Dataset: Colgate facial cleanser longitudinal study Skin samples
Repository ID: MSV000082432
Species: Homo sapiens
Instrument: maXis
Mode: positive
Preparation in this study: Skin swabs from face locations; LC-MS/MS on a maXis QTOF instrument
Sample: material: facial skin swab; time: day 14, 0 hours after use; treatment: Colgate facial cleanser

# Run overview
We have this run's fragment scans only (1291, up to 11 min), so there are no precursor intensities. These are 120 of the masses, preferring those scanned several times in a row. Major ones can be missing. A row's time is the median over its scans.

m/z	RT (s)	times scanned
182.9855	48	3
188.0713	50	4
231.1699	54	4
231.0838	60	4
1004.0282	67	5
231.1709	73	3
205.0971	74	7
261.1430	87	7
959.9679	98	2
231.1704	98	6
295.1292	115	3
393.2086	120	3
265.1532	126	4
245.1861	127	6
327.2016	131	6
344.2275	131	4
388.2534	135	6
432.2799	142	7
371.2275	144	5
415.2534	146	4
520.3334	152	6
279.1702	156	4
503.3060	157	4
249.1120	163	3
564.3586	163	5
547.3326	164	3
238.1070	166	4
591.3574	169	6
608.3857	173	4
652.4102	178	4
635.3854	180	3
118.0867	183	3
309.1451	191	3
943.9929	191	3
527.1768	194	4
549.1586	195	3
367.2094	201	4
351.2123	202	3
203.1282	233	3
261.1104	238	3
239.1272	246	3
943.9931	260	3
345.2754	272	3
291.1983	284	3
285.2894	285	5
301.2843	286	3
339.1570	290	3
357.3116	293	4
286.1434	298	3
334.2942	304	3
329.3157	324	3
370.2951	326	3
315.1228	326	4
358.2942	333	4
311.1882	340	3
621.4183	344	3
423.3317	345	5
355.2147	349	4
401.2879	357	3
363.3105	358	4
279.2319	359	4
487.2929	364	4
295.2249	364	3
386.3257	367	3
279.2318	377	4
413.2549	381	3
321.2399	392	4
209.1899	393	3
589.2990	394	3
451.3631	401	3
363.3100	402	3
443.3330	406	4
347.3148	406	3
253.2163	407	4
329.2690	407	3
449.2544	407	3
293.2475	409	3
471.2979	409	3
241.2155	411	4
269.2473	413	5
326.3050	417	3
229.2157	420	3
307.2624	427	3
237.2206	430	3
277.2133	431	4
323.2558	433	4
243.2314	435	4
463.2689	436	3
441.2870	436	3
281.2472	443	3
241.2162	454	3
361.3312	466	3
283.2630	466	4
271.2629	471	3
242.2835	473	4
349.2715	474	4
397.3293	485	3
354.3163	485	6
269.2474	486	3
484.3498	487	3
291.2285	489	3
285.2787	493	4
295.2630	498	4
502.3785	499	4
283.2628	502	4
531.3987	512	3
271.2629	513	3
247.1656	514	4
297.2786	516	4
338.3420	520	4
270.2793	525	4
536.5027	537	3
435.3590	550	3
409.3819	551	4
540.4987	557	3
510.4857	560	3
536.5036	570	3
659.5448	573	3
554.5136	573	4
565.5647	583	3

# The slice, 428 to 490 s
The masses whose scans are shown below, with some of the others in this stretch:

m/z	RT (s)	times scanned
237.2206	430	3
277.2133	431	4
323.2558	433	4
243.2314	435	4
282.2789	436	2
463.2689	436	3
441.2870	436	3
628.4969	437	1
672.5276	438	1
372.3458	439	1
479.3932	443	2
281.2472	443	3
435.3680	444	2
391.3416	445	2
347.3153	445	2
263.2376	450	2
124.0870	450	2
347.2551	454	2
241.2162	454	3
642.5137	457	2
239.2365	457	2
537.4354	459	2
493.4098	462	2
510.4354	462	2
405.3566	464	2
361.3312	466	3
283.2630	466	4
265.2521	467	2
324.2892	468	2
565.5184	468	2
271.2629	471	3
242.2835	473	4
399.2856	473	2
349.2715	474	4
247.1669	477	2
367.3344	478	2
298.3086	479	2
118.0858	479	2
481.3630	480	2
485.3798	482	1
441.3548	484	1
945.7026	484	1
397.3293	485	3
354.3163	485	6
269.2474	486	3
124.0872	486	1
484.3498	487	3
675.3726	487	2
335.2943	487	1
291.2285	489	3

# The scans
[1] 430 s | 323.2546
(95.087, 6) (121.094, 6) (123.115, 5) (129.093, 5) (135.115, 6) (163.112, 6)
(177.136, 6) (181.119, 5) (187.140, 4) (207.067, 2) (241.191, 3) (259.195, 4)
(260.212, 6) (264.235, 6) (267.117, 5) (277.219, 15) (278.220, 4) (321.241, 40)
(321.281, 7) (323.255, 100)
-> The ion is C20H35O3+. This scan alone may not settle the call.

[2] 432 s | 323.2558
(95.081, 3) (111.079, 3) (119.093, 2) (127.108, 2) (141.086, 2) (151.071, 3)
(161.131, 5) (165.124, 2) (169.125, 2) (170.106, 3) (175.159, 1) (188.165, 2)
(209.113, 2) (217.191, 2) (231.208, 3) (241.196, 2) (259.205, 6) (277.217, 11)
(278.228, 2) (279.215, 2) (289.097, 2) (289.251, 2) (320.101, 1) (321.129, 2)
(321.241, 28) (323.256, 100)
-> Ion formula probably C20H35O3+. This scan alone may not settle the call.

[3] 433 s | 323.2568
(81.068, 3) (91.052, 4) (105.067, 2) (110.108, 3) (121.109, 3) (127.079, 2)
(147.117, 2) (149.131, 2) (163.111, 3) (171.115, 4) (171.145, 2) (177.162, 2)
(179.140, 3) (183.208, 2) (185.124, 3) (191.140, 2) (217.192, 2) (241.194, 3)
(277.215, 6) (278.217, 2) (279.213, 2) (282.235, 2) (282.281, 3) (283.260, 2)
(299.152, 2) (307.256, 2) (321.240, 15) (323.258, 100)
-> Ion formula probably C20H35O3+.

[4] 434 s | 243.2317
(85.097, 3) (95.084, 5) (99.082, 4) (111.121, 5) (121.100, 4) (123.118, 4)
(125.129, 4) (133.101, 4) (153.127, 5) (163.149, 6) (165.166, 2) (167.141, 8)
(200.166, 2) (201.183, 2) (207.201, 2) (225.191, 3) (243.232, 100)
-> Ion formula probably C15H31O2+.

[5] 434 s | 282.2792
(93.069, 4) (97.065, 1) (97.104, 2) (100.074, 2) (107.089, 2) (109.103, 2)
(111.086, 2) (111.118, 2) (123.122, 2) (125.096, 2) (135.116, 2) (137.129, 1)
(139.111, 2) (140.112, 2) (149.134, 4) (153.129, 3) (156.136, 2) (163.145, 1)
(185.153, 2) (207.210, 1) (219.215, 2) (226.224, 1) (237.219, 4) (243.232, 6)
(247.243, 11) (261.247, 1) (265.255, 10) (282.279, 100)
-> Tentatively the lipid FA 18:1 amide (C18H35NO, [M+H]+).

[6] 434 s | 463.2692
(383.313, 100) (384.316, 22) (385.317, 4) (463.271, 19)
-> [M+Na]+ of C21H44O7S; probably 2-[2-(2-pentadecoxyethoxy)ethoxy]ethyl hydrogen sulfate, CCCCCCCCCCCCCCCOCCOCCOCCOS(=O)(=O)O or a near isomer. Class: Organic sulfuric acids and derivatives.
Fragment ions: 383.313 C21H44NaO4+; 463.271 C21H44NaO7S+ precursor

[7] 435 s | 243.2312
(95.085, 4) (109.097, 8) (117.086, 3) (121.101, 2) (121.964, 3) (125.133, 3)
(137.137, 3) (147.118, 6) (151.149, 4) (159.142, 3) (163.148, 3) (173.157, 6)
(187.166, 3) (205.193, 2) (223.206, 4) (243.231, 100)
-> Ion formula probably C15H31O2+.

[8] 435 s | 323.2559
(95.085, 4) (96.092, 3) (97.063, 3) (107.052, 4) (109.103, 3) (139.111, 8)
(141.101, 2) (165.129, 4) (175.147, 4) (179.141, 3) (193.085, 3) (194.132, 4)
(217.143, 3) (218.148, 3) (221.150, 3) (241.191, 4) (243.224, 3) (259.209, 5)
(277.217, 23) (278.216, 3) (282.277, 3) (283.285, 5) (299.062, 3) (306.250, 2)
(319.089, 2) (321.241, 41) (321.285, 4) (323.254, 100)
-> Ranked ion formulas (unconfirmed): C20H35O3+ 0.38.

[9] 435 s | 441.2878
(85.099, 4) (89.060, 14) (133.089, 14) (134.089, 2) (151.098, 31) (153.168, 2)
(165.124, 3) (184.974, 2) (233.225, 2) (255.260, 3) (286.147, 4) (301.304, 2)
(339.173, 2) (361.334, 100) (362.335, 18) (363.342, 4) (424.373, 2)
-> Appears at about the same time as scan 6, and together they fit one molecule, C21H44O7S, as [M+Na]+ there and [M+H]+ here. So this ion is probably C21H45O7S+.

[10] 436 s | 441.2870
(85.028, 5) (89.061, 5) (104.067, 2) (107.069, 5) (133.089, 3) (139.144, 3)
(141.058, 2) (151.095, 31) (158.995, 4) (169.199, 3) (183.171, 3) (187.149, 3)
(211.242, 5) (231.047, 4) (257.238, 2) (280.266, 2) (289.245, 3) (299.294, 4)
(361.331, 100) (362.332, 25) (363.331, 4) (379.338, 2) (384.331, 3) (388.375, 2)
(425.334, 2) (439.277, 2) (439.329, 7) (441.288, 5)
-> Appears at about the same time as scan 6, and together they fit one molecule, C21H44O7S, as [M+Na]+ there and [M+H]+ here. Tentatively 2-[2-(2-pentadecoxyethoxy)ethoxy]ethyl hydrogen sulfate, CCCCCCCCCCCCCCCOCCOCCOCCOS(=O)(=O)O or a related isomer (C21H44O7S, [M+H]+). Class: Organic sulfuric acids and derivatives.
Fragment ions: 85.028 C4H5O2+; 151.095 C6H15O4+; 211.242 C15H31+; 299.294 C19H39O2+; 361.331 C21H45O4+; 441.288 C21H45O7S+ precursor

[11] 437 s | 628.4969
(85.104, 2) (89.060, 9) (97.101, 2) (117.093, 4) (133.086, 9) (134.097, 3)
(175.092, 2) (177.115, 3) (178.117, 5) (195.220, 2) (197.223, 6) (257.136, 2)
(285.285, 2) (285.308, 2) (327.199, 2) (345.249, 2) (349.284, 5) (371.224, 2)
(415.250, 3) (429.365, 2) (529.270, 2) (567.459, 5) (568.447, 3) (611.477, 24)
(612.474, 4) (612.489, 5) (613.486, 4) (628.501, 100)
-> Ion formula probably C32H70NO10+.

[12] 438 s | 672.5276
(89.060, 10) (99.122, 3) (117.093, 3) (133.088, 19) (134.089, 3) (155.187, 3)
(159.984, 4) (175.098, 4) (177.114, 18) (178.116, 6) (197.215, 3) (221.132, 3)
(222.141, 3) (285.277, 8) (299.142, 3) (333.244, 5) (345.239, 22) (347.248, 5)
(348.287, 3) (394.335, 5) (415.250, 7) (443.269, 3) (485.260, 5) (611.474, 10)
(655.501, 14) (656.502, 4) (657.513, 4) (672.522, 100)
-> Ion formula probably C34H74NO11+.
Fragment ions: 89.060 C4H9O2+; 221.132 C17H17+; 285.277 C18H37O2+; 333.244 C21H33O3+; 345.239 C22H33O3+; 415.250 C18H39O10+; 611.474 C32H67O10+; 655.501 C34H71O11+; 672.522 C34H74NO11+ precursor

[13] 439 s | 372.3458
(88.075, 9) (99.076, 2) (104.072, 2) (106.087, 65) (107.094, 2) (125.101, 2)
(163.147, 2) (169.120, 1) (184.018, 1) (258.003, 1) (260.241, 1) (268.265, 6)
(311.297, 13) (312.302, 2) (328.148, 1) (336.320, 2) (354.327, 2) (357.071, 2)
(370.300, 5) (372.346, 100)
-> C22H46NO3+; most likely C22H45NO3 as [M+H]+. No structure assigned. Class: Fatty Acyls. This scan alone may not settle the call.
Candidates for C22H45NO3 [M+H]+, with the chance of each: N,N-bis(2-hydroxyethyl)octadecanamide, CCCCCCCCCCCCCCCCCC(=O)N(CCO)CCO (39%); something else (61%)
Fragment ions: 88.075 C4H10NO+; 106.087 C4H12NO2+; 268.265 C17H34NO+; 372.346 C22H46NO3+ precursor

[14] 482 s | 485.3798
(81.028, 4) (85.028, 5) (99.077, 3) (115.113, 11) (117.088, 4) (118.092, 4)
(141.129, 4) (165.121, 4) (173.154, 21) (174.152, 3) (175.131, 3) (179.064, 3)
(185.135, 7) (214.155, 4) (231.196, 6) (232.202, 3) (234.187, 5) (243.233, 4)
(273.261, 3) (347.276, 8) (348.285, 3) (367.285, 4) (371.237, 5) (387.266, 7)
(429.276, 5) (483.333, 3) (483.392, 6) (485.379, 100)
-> Ion formula probably C26H54NaO6+. Another ion of the same compound would help confirm this.

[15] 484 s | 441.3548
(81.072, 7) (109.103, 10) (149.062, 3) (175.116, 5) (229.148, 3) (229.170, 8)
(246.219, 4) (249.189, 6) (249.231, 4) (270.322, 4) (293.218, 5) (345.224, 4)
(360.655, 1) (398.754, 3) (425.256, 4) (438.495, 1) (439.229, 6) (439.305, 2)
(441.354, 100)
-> Ion formula probably C24H50NaO5+. Another ion of the same compound would help confirm this.

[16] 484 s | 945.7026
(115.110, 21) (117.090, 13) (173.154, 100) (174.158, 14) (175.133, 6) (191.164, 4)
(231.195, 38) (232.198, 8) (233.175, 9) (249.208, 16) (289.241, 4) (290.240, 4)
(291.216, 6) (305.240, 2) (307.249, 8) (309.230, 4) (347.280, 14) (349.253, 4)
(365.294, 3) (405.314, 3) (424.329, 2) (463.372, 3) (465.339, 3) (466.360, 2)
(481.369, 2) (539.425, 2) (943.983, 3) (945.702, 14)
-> Ion formula probably C49H101O16+. Class: Organooxygen compounds.
Candidates for C49H100O16 [M+H]+, with the chance of each: CCCCOC(C)COC(C)COC(C)COC(C)COC(C)COC(C)COC(C)COC(C)COC(C)COC(C)COC(C)COC(C)COC(C)COC(C)COC(C)CO (11%); CCCCOCC(C)OCC(C)OCC(C)OCC(C)OCC(C)OCC(C)OCC(C)OCC(C)OCC(C)OCC(C)OCC(C)OCC(C)OCC(C)OCC(C)OCC(C)O (in silico) (7%); CC(C)COC(C)COC(C)COC(C)COC(C)COC(C)COC(C)COC(C)COC(C)COC(C)COC(C)COC(C)COC(C)COC(C)COC(C)COC(C)CO (6%); something else (76%)
Fragment ions: 115.110 C7H15O+; 117.090 C6H13O2+; 173.154 C10H21O2+; 175.133 C9H19O3+; 231.195 C13H27O3+; 233.175 C12H25O4+; 249.208 C13H29O4+; 291.216 C15H31O5+; 307.249 C16H35O5+; 347.280 C19H39O5+; 349.253 C25H33O+; 945.702 C49H101O16+ precursor

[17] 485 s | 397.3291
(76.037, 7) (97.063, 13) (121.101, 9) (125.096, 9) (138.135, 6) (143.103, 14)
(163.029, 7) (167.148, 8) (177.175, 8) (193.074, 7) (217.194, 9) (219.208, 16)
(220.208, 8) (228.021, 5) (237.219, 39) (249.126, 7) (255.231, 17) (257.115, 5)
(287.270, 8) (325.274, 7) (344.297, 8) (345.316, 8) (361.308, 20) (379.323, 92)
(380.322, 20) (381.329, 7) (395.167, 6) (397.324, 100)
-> Losses from the precursor: 2 H2O to 361.308. Small ions: 121.101 C9H13+.

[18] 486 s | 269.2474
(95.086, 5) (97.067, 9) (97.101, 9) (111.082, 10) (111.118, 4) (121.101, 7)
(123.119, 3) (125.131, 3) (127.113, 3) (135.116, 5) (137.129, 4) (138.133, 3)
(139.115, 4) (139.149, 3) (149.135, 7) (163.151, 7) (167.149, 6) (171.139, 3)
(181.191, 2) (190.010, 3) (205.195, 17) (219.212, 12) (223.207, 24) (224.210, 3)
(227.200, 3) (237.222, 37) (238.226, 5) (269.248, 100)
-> Tentatively the lipid FA 16:1 methyl ester (C17H32O2, [M+H]+).
Fragment ions: 95.086 C7H11+; 97.101 C7H13+; 111.118 C8H15+; 121.101 C9H13+; 125.131 C9H17+; 127.113 C8H15O+; 135.116 C10H15+; 139.149 C10H19+; 171.139 C10H19O2+; 205.195 C15H25+; 219.212 C16H27+; 223.207 C15H27O+; 227.200 C14H27O2+; 237.222 C16H29O+; 269.248 C17H33O2+ precursor

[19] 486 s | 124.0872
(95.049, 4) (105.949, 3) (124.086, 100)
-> Ion formula probably C6H10N3+. This scan alone may not settle the call.

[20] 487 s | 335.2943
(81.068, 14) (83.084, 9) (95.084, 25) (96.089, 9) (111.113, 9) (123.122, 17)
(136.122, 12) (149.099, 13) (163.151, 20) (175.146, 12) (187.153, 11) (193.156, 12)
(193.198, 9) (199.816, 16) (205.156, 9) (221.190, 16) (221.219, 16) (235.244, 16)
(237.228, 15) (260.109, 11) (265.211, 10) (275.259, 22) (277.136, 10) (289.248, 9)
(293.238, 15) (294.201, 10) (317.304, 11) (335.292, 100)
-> Ion formula probably C22H39O2+. Much of the strong signal is not assigned to this ion.

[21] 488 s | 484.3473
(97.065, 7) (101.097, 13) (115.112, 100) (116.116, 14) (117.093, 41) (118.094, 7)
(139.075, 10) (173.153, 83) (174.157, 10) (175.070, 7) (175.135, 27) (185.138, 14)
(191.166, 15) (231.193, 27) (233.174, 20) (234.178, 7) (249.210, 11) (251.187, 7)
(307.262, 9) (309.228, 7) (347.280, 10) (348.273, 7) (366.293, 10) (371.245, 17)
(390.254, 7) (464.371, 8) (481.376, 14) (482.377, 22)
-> Ion formula probably C23H50NO9+.
Fragment ions: 97.065 C6H9O+; 101.097 C6H13O+; 115.112 C7H15O+; 139.075 C8H11O2+; 173.153 C10H21O2+; 233.174 C12H25O4+; 307.262 C20H35O2+; 309.228 C15H33O6+; 347.280 C19H39O5+; 348.273 C18H38NO5+; 371.245 C20H35O6+

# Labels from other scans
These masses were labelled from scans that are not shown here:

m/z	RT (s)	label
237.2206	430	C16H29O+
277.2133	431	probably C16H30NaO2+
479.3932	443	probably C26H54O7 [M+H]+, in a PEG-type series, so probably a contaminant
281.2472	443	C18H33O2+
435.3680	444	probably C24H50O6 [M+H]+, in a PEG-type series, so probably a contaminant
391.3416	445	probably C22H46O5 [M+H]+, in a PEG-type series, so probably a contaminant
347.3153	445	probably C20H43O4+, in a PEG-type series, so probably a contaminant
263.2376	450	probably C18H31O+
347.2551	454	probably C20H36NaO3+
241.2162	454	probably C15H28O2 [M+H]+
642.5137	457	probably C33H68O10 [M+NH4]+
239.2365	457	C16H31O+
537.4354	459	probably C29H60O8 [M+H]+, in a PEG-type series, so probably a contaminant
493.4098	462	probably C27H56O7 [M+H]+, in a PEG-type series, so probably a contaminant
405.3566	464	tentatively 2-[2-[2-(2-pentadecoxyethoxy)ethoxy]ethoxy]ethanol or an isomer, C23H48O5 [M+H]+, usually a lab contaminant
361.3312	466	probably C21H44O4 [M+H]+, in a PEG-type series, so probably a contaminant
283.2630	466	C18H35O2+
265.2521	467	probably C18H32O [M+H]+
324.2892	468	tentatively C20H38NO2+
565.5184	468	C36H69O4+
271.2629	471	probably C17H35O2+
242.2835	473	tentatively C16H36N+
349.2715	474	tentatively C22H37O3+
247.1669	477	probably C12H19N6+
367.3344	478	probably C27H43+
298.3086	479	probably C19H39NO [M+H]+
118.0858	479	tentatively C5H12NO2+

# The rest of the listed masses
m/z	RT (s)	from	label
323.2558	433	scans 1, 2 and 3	probably C20H35O3+
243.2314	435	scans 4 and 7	tentatively C15H31O2+
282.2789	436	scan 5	tentatively FA 18:1 amide, C18H35NO [M+H]+, usually a lab contaminant
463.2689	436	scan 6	likely 2-[2-(2-pentadecoxyethoxy)ethoxy]ethyl hydrogen sulfate or an isomer, C21H44O7S [M+Na]+, usually a lab contaminant
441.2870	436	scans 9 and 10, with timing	probably [M+H]+ of the molecule that gives 463.2689 (C21H44O7S), usually a lab contaminant
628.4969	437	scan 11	tentatively C32H70NO10+
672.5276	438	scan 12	tentatively C34H74NO11+
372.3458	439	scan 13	probably C22H45NO3 [M+H]+
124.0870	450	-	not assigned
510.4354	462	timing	probably [M+NH4]+ of the molecule that gives 493.4098 (C27H56O7), in a PEG-type series, so probably a contaminant
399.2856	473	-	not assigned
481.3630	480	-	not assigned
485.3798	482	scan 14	tentatively C26H54NaO6+
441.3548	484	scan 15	tentatively C24H50NaO5+
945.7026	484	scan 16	tentatively C49H101O16+
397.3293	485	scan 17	not assigned
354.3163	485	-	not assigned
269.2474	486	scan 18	tentatively FA 16:1 methyl ester, C17H32O2 [M+H]+
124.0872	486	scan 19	tentatively C6H10N3+
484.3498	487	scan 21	tentatively C23H50NO9+
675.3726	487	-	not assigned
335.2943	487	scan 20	tentatively C22H39O2+ (the spectrum may be mixed)
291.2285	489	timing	probably [M+Na]+ of the molecule that gives 269.2474 (tentatively FA 16:1 methyl ester)

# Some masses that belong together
- At 436 s, 2 masses probably come from one molecule, likely 2-[2-(2-pentadecoxyethoxy)ethoxy]ethyl hydrogen sulfate or an isomer (C21H44O7S), usually a lab contaminant: 463.2689 [M+Na]+ and 441.2870 [M+H]+.
- At 462 s, 2 masses probably come from one molecule, C27H56O7, in a PEG-type series, so probably a contaminant: 493.4098 [M+H]+ and 510.4354 [M+NH4]+.
- At 486 s, 2 masses probably come from one molecule, tentatively FA 16:1 methyl ester (C17H32O2): 269.2474 [M+H]+ and 291.2285 [M+Na]+.